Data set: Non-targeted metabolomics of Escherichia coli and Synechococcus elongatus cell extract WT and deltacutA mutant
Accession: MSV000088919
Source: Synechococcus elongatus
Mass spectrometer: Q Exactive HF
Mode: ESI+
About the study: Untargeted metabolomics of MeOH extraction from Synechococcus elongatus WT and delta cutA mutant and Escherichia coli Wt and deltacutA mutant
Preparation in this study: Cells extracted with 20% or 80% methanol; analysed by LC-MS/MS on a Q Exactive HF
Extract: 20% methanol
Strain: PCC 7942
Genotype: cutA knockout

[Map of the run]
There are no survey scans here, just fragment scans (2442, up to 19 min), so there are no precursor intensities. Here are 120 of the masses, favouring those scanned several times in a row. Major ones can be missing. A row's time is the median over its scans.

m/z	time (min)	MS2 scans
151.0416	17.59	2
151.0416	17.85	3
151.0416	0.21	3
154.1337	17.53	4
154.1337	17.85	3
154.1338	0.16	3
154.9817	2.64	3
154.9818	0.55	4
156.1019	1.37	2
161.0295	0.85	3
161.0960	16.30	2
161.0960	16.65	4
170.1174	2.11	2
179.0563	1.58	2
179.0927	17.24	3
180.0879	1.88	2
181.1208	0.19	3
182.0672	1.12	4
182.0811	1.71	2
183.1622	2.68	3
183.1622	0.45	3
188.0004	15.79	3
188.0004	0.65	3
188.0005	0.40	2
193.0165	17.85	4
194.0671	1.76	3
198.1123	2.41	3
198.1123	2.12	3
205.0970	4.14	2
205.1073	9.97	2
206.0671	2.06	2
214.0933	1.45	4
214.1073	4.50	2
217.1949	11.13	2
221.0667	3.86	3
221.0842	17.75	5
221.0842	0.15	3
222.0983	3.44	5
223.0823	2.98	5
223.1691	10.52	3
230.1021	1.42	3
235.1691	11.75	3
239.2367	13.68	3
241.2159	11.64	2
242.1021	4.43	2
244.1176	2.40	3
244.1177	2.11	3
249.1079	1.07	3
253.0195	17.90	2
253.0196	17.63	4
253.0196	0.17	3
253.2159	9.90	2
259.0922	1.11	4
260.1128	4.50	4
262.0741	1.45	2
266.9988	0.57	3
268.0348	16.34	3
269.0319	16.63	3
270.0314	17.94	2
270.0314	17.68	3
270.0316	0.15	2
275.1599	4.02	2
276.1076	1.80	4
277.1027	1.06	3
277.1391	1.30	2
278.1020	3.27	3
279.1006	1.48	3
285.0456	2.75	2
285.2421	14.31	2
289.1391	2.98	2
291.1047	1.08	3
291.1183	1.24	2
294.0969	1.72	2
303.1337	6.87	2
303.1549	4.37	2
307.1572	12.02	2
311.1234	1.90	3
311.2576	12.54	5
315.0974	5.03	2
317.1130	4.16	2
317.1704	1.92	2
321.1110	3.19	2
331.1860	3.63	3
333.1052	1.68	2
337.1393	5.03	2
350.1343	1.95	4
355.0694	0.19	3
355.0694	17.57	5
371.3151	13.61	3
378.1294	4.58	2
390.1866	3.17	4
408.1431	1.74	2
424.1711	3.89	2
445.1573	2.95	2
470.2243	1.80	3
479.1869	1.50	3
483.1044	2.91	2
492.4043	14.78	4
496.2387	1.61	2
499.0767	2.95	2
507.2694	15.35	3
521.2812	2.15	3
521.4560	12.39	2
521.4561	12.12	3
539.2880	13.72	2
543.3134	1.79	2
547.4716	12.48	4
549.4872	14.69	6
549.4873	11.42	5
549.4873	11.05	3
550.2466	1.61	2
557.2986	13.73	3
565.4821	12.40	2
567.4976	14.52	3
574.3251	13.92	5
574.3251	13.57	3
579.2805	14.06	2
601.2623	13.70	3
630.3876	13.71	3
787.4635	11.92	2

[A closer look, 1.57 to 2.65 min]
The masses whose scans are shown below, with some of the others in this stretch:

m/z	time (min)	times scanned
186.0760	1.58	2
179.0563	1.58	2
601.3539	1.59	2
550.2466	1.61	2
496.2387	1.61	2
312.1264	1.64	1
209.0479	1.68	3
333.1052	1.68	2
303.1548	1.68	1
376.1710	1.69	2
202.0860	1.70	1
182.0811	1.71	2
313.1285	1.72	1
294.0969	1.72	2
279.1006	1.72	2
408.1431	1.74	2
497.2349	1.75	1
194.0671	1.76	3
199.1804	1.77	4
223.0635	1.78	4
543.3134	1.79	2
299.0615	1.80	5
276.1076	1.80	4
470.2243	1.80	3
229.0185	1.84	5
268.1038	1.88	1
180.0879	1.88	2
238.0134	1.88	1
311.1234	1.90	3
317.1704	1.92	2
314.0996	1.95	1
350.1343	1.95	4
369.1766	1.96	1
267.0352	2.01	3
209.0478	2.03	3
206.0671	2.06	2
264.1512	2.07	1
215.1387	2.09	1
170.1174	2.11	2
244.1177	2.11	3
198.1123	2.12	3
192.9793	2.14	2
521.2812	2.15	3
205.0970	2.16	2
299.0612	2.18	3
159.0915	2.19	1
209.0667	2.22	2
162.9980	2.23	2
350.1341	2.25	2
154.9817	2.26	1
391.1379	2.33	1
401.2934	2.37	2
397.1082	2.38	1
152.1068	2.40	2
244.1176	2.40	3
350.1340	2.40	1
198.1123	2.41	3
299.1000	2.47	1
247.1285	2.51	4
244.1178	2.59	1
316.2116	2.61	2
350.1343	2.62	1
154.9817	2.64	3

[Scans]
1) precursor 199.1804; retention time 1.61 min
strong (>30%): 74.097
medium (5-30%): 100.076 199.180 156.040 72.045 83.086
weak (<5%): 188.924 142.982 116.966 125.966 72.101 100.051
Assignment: C11H23N2O+; most likely C11H22N2O as [M+H]+. No structure assigned. Confidence 0.94. Class: Organic carbonic acids and derivatives.
Fragment ions: m/z 199.180 C11H23N2O+ precursor; m/z 100.076 C5H10NO+ loss of C6H13N; m/z 83.086 C6H11+ loss of C5H12N2O; m/z 74.097 C4H12N+ loss of C7H11NO; m/z 72.045 C3H6NO+ loss of C8H17N
Chance of each structure for C11H22N2O [M+H]+: 3-cyclohexyl-1,1-diethylurea, CCN(CC)C(=O)NC1CCCCC1: 20%; other: 80%

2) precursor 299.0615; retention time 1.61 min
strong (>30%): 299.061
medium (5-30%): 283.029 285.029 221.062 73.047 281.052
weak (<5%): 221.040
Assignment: Likely metal adduct ion. Confidence 0.52.

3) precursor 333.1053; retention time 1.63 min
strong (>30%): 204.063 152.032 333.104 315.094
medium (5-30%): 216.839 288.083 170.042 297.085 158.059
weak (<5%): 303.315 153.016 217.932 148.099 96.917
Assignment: [M+Na]+ of C14H18N2O6; a weak lead is Glutamyltyrosine, NC(CCC(=O)NC(Cc1ccc(O)cc1)C(=O)O)C(=O)O or something close to it. Confidence 0.65. Class: Carboxylic acids and derivatives.
Fragment ions: m/z 333.104 C14H18N2NaO6+ precursor; m/z 204.063 C9H11NNaO3+ loss of C5H7NO3; m/z 170.042 C5H9NNaO4+ loss of C9H9NO2; m/z 158.059 C8H9NNaO+ loss of C6H9NO5; m/z 153.016 C5H6NaO4+ loss of C9H12N2O2; m/z 152.032 C5H7NNaO3+ loss of C9H11NO3
Chance of each structure for C14H18N2O6 [M+Na]+: Glutamyltyrosine, NC(CCC(=O)NC(Cc1ccc(O)cc1)C(=O)O)C(=O)O: 13%; NC(CCC(=O)OC(=O)C(N)Cc1ccc(O)cc1)C(=O)O: 6%; other: 81%

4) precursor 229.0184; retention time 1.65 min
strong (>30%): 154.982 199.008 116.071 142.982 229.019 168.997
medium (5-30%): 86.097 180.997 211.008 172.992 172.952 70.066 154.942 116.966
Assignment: Precursor loses H2O to 211.008, CH2O to 199.008, C2H4O2 to 168.997.

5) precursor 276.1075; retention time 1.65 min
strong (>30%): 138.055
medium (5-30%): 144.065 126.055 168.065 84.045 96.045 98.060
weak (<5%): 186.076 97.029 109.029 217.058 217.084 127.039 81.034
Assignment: Likely N-Acetylmuramic Acid, CC(=O)NC1C(O)OC(CO)C(O)C1OC(C)C(=O)O (C11H19NO8, [M+H-H2O]+). Confidence 0.77. Class: Organooxygen compounds.
Fragment ions: m/z 186.076 C8H12NO4+ loss of C3H6O3; m/z 168.065 C8H10NO3+ loss of C3H8O4; m/z 144.065 C6H10NO3+ loss of C5H8O4; m/z 138.055 C7H8NO2+ loss of C4H10O5; m/z 126.055 C6H8NO2+ loss of C5H10O5; m/z 98.060 C5H8NO+ loss of C6H10O6; m/z 96.045 C5H6NO+ loss of C6H12O6; m/z 84.045 C4H6NO+ loss of C7H12O6
Chance of each structure: N-Acetylmuramic Acid, CC(=O)NC1C(O)OC(CO)C(O)C1OC(C)C(=O)O as [M+H-H2O]+: 77%; CC(O)=NC1C2OCC(O2)C(O)C1OC(C)C(=O)O as [M+H]+: 13%; other: 10%

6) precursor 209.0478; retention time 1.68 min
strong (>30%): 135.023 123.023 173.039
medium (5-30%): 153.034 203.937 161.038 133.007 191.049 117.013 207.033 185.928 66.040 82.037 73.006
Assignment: Likely calcium adduct ion: CaC9H13O3+. Confidence 0.57.

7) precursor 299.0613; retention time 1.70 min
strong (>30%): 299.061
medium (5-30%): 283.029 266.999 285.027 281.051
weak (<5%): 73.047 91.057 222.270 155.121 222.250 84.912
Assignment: Likely metal adduct ion. Confidence 0.52.

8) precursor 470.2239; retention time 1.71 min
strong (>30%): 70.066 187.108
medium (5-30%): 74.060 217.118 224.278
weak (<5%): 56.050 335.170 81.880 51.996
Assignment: C20H32N5O8+; most likely C20H31N5O8 as [M+H]+. No structure assigned. Confidence 0.88.
Fragment ions: m/z 217.118 C9H17N2O4+; m/z 187.108 C8H15N2O3+; m/z 74.060 C3H8NO+; m/z 70.066 C4H8N+; m/z 56.050 C3H6N+
Chance of each structure for C20H31N5O8 [M+H]+: CC(NC(=O)C1CCCN1C(=O)C(NC(=O)C(C)NC(=O)C1CCC(=O)N1)C(C)O)C(=O)O (in silico): 16%; other: 84%

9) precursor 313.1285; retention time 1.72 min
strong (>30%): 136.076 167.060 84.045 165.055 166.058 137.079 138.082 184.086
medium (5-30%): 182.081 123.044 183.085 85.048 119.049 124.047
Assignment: Precursor loses C5H7NO3 to 184.086. By mass alone: 136.076 C8H10NO+, 123.044 C7H7O2+, 84.045 C4H6NO+. Often a marker: 136.076 (tyrosine immonium), 84.045 (glutamate or glutamine fragment); isomers are possible.

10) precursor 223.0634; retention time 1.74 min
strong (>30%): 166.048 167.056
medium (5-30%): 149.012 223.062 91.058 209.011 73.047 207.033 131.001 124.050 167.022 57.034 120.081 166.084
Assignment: By mass alone: 124.050 C5H6N3O+, 120.081 C8H10N+.

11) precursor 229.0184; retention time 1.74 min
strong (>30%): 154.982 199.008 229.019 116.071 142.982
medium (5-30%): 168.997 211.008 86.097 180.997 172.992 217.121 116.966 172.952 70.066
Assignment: Precursor loses H2O to 211.008, CH2O to 199.008, C2H4O2 to 168.997.

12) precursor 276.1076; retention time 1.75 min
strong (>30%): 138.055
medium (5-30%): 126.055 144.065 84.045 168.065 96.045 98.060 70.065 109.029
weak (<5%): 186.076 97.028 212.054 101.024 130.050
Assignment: Likely N-Acetylmuramic Acid, CC(=O)NC1C(O)OC(CO)C(O)C1OC(C)C(=O)O (C11H19NO8, [M+H-H2O]+). Confidence 0.77. Class: Organooxygen compounds.
Fragment ions: m/z 186.076 C8H12NO4+ loss of C3H6O3; m/z 168.065 C8H10NO3+ loss of C3H8O4; m/z 144.065 C6H10NO3+ loss of C5H8O4; m/z 138.055 C7H8NO2+ loss of C4H10O5; m/z 126.055 C6H8NO2+ loss of C5H10O5; m/z 109.029 C6H5O2+ loss of C5H13NO5; m/z 98.060 C5H8NO+ loss of C6H10O6; m/z 96.045 C5H6NO+ loss of C6H12O6; m/z 84.045 C4H6NO+ loss of C7H12O6; m/z 70.065 C4H8N+
Chance of each structure: N-Acetylmuramic Acid, CC(=O)NC1C(O)OC(CO)C(O)C1OC(C)C(=O)O as [M+H-H2O]+: 77%; CC(O)=NC1C2OCC(O2)C(O)C1OC(C)C(=O)O as [M+H]+: 13%; other: 10%

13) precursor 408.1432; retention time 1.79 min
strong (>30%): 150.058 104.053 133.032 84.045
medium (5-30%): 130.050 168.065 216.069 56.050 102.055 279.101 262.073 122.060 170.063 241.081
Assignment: [M+H]+ of C15H25N3O8S; best candidate, uncertain: gamma-Glutamyl-gamma-glutamyl-methionine, CSCCC(NC(=O)CCC(NC(=O)CCC(N)C(=O)O)C(=O)O)C(=O)O. Confidence 0.53. Class: Carboxylic acids and derivatives.
Fragment ions: m/z 279.101 C10H19N2O5S+ loss of C5H7NO3; m/z 216.069 C9H14NO3S+ loss of C6H12N2O5; m/z 170.063 C8H12NOS+; m/z 168.065 C8H10NO3+; m/z 150.058 C5H12NO2S+; m/z 133.032 C5H9O2S+; m/z 130.050 C5H8NO3+; m/z 122.060 C7H8NO+; m/z 104.053 C4H10NS+; m/z 102.055 C4H8NO2+; m/z 84.045 C4H6NO+; m/z 56.050 C3H6N+
Chance of each structure for C15H25N3O8S [M+H]+: gamma-Glutamyl-gamma-glutamyl-methionine, CSCCC(NC(=O)CCC(NC(=O)CCC(N)C(=O)O)C(=O)O)C(=O)O: 53%; other: 47%

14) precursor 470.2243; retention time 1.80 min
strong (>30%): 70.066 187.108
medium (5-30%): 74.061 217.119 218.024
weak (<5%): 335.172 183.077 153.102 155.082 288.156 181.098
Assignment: C20H32N5O8+; most likely C20H31N5O8 as [M+H]+. No structure assigned. Confidence 0.88.
Fragment ions: m/z 217.119 C9H17N2O4+; m/z 187.108 C8H15N2O3+; m/z 74.061 C3H8NO+; m/z 70.066 C4H8N+
Chance of each structure for C20H31N5O8 [M+H]+: CC(NC(=O)C1CCCN1C(=O)C(NC(=O)C(C)NC(=O)C1CCC(=O)N1)C(C)O)C(=O)O (in silico): 16%; other: 84%

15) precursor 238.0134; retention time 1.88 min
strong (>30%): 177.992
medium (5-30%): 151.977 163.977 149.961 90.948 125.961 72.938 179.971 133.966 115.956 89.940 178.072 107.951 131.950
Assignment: Likely inorganic or metal-containing ion. Confidence 0.80.

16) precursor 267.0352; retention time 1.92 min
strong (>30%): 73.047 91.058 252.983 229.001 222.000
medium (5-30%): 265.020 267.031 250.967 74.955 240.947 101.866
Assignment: Likely siloxane background ion. This scan alone may not settle the call. Confidence 0.93.

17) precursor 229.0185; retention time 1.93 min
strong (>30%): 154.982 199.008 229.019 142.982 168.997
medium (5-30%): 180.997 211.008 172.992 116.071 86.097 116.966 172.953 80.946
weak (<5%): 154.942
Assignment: Precursor loses H2O to 211.008, CH2O to 199.008, C2H4O2 to 168.997.

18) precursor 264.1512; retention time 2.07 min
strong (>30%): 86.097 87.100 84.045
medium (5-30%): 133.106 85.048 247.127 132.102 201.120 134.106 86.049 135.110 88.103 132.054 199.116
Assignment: Precursor loses C5H7NO3 to 135.110. By mass alone: 86.097 C5H12N+. Often a marker: 86.097 (leucine or isoleucine immonium); isomers are possible.

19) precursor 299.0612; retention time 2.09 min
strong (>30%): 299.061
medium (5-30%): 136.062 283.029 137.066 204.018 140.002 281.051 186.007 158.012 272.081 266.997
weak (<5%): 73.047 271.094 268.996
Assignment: Likely metal adduct ion. This scan alone may not settle the call. Confidence 0.73.

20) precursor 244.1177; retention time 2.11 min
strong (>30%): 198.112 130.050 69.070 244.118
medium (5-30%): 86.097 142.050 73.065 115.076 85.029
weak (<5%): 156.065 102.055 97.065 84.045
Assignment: C11H18NO5+; most likely C11H17NO5 as [M+H]+. No structure assigned. Confidence 0.73. Class: Carboxylic acids and derivatives.
Fragment ions: m/z 244.118 C11H18NO5+ precursor; m/z 198.112 C10H16NO3+ loss of CH2O2; m/z 156.065 C7H10NO3+ loss of C4H8O2; m/z 142.050 C6H8NO3+ loss of C5H10O2; m/z 130.050 C5H8NO3+ loss of C6H10O2; m/z 115.076 C6H11O2+ loss of C5H7NO3; m/z 102.055 C4H8NO2+ loss of C7H10O3; m/z 97.065 C6H9O+ loss of C5H9NO4; m/z 86.097 C5H12N+ loss of C6H6O5; m/z 85.029 C4H5O2+ loss of C7H13NO3; m/z 73.065 C4H9O+ loss of C7H9NO4; m/z 69.070 C5H9+ loss of C6H9NO5

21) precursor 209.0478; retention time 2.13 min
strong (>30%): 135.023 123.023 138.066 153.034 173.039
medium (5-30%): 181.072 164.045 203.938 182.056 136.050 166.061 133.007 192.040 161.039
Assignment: By mass alone: 136.050 C6H6N3O+.

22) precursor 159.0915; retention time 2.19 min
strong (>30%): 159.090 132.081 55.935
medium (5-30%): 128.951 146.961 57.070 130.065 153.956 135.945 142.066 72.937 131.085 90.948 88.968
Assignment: Composition C10H11N2+; not identified further.

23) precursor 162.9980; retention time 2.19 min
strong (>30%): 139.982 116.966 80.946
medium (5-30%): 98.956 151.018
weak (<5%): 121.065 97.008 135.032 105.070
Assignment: Likely inorganic or metal-containing ion. Confidence 0.80.

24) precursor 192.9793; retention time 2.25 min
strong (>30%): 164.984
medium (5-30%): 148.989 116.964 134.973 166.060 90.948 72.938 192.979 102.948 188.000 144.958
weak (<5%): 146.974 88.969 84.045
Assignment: Likely inorganic or metal-containing ion. Confidence 0.80.

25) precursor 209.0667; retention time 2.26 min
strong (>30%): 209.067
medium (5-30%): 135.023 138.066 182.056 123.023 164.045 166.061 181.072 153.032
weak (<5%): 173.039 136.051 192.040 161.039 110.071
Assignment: C8H9N4O3+; most likely C8H8N4O3 as [M+H]+. No structure assigned. Confidence 0.97. Class: Pteridines and derivatives.
Fragment ions: m/z 209.067 C8H9N4O3+ precursor; m/z 192.040 C8H6N3O3+ loss of NH3; m/z 182.056 C7H8N3O3+ loss of HCN; m/z 181.072 C7H9N4O2+ loss of CO; m/z 166.061 C7H8N3O2+ loss of HNCO; m/z 164.045 C7H6N3O2+ loss of CH3NO; m/z 138.066 C6H8N3O+ loss of C2HNO2; m/z 136.051 C6H6N3O+ loss of C2H3NO2; m/z 110.071 C5H8N3+ loss of C3HNO3
Chance of each structure for C8H8N4O3 [M+H]+: 6,8-dimethyl-1H-pteridine-2,4,7-trione, Cc1nc2c(=O)[nH]c(=O)[nH]c2n(C)c1=O: 21%; 6-ethyl-1,8-dihydropteridine-2,4,7-trione, CCc1nc2c(=O)[nH]c(=O)[nH]c2[nH]c1=O: 18%; 1,6-dimethyl-8H-pteridine-2,4,7-trione, Cc1nc2c(=O)[nH]c(=O)n(C)c2[nH]c1=O: 5%; other: 56%

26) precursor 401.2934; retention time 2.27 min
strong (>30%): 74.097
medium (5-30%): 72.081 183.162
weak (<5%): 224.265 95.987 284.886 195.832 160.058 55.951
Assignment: By mass alone: 74.097 C4H12N+, 72.081 C4H10N+.

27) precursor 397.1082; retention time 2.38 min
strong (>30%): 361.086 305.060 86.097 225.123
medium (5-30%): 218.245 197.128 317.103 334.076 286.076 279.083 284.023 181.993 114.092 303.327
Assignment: By mass alone: 114.092 C6H12NO+, 86.097 C5H12N+. Often a marker: 86.097 (leucine or isoleucine immonium); isomers are possible.

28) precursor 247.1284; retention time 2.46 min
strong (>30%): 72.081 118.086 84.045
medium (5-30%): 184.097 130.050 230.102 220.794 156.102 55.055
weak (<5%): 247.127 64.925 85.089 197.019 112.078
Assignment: Likely gamma-glutamylvaline, CC(C)C(NC(=O)CCC(N)C(=O)O)C(=O)O (C10H18N2O5, [M+H]+). Confidence 0.71.
Fragment ions: m/z 247.127 C10H19N2O5+ precursor; m/z 230.102 C10H16NO5+ loss of NH3; m/z 184.097 C9H14NO3+ loss of CH5NO2; m/z 156.102 C8H14NO2+ loss of C2H5NO3; m/z 130.050 C5H8NO3+ loss of C5H11NO2; m/z 118.086 C5H12NO2+ loss of C5H7NO3; m/z 84.045 C4H6NO+ loss of C6H13NO4; m/z 72.081 C4H10N+ valine immonium; m/z 55.055 C4H7+ loss of C6H12N2O5
Chance of each structure for C10H18N2O5 [M+H]+: gamma-glutamylvaline, CC(C)C(NC(=O)CCC(N)C(=O)O)C(=O)O: 71%; 2-amino-5-[[(1S)-1-carboxybutyl]amino]-5-oxopentanoic acid, CCCC(NC(=O)CCC(N)C(=O)O)C(=O)O: 4%; other: 25%

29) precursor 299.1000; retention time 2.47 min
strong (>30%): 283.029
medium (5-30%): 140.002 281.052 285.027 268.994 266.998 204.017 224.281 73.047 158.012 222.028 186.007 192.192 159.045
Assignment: Composition C11H20KN2O5+; not identified further. This ion alone may not settle the call.

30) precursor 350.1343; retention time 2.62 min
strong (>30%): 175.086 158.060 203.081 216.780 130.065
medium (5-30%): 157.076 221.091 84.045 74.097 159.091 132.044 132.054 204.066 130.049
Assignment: C16H20N3O6+; most likely C16H19N3O6 as [M+H]+. No structure assigned. Confidence 0.96. Class: Carboxylic acids and derivatives.
Fragment ions: m/z 204.066 C11H10NO3+ loss of C5H10N2O3; m/z 203.081 C11H11N2O2+ loss of C5H9NO4; m/z 175.086 C10H11N2O+ loss of C6H9NO5; m/z 159.091 C10H11N2+ loss of C6H9NO6; m/z 158.060 C10H8NO+ loss of C6H12N2O5; m/z 157.076 C10H9N2+ loss of C6H11NO6; m/z 132.044 C8H6NO+; m/z 130.065 C9H8N+; m/z 130.049 C5H8NO3+; m/z 84.045 C4H6NO+; m/z 74.097 C4H12N+
Chance of each structure for C16H19N3O6 [M+H]+: NC(CCC(=O)NC(CC1C(=O)Nc2ccccc21)C(=O)O)C(=O)O (in silico): 14%; other: 86%

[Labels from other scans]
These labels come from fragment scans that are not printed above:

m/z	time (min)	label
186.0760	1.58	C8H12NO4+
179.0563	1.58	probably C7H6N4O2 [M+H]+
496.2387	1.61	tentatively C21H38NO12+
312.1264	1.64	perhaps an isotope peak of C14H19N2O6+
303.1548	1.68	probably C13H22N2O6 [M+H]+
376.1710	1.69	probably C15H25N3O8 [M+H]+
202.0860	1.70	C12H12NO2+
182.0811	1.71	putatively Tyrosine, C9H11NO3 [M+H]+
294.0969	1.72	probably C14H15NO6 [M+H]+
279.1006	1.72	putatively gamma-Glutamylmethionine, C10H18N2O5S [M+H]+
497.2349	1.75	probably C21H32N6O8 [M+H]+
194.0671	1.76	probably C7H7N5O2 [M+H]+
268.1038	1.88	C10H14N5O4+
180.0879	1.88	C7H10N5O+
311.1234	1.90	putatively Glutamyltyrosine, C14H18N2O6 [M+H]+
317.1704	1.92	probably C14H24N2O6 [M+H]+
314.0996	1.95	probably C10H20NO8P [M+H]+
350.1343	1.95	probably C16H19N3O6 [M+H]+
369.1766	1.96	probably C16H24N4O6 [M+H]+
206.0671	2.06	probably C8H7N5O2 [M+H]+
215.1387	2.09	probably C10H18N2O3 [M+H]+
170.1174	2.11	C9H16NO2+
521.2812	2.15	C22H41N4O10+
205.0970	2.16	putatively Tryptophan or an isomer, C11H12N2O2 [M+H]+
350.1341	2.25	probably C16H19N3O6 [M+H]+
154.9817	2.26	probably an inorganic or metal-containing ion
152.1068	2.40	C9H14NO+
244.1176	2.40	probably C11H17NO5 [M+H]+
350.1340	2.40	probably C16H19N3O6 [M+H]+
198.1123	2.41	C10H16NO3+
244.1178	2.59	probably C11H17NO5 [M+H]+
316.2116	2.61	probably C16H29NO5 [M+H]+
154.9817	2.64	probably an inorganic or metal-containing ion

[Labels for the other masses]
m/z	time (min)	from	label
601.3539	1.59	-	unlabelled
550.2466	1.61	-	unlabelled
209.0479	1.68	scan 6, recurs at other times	probably a calcium adduct ion (perhaps background, or a peak's tail)
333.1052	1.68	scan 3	tentatively Glutamyltyrosine or an isomer, C14H18N2O6 [M+Na]+
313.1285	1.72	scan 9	unlabelled
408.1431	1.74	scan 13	tentatively gamma-Glutamyl-gamma-glutamyl-methionine, C15H25N3O8S [M+H]+
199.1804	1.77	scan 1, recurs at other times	probably C11H22N2O [M+H]+ (perhaps background, or a peak's tail)
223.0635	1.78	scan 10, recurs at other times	unlabelled (perhaps background, or a peak's tail)
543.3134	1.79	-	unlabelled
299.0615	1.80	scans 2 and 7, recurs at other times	probably a metal adduct ion (perhaps background, or a peak's tail)
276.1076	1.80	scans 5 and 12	likely N-Acetylmuramic Acid, C11H19NO8 [M+H-H2O]+
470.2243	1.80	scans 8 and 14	probably C20H31N5O8 [M+H]+
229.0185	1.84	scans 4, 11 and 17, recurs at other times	unlabelled (perhaps background, or a peak's tail)
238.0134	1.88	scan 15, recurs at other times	probably an inorganic or metal-containing ion (perhaps background, or a peak's tail)
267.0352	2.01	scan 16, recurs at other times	probably a siloxane background ion (perhaps background, or a peak's tail)
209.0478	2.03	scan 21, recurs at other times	unlabelled (perhaps background, or a peak's tail)
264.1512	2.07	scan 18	unlabelled
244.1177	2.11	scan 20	probably C11H17NO5 [M+H]+
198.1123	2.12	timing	probably [M+H-NH3]+ of the molecule that gives 215.1387 (C10H18N2O3)
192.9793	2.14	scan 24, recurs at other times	probably an inorganic or metal-containing ion (perhaps background, or a peak's tail)
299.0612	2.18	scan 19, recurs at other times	probably a metal adduct ion (perhaps background, or a peak's tail)
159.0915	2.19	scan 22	probably C10H11N2+
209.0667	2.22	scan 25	probably C8H8N4O3 [M+H]+
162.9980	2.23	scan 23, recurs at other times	probably an inorganic or metal-containing ion (perhaps background, or a peak's tail)
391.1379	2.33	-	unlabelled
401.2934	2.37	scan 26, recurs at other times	unlabelled (perhaps background, or a peak's tail)
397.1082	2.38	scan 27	unlabelled
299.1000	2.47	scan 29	probably C11H20KN2O5+
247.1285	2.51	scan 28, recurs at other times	likely gamma-glutamylvaline, C10H18N2O5 [M+H]+ (perhaps background, or a peak's tail)
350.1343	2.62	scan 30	probably C16H19N3O6 [M+H]+

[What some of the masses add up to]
- At 2.09 min, 2 masses probably come from one molecule, C10H18N2O3: 215.1387 [M+H]+ and 198.1123 [M+H-NH3]+.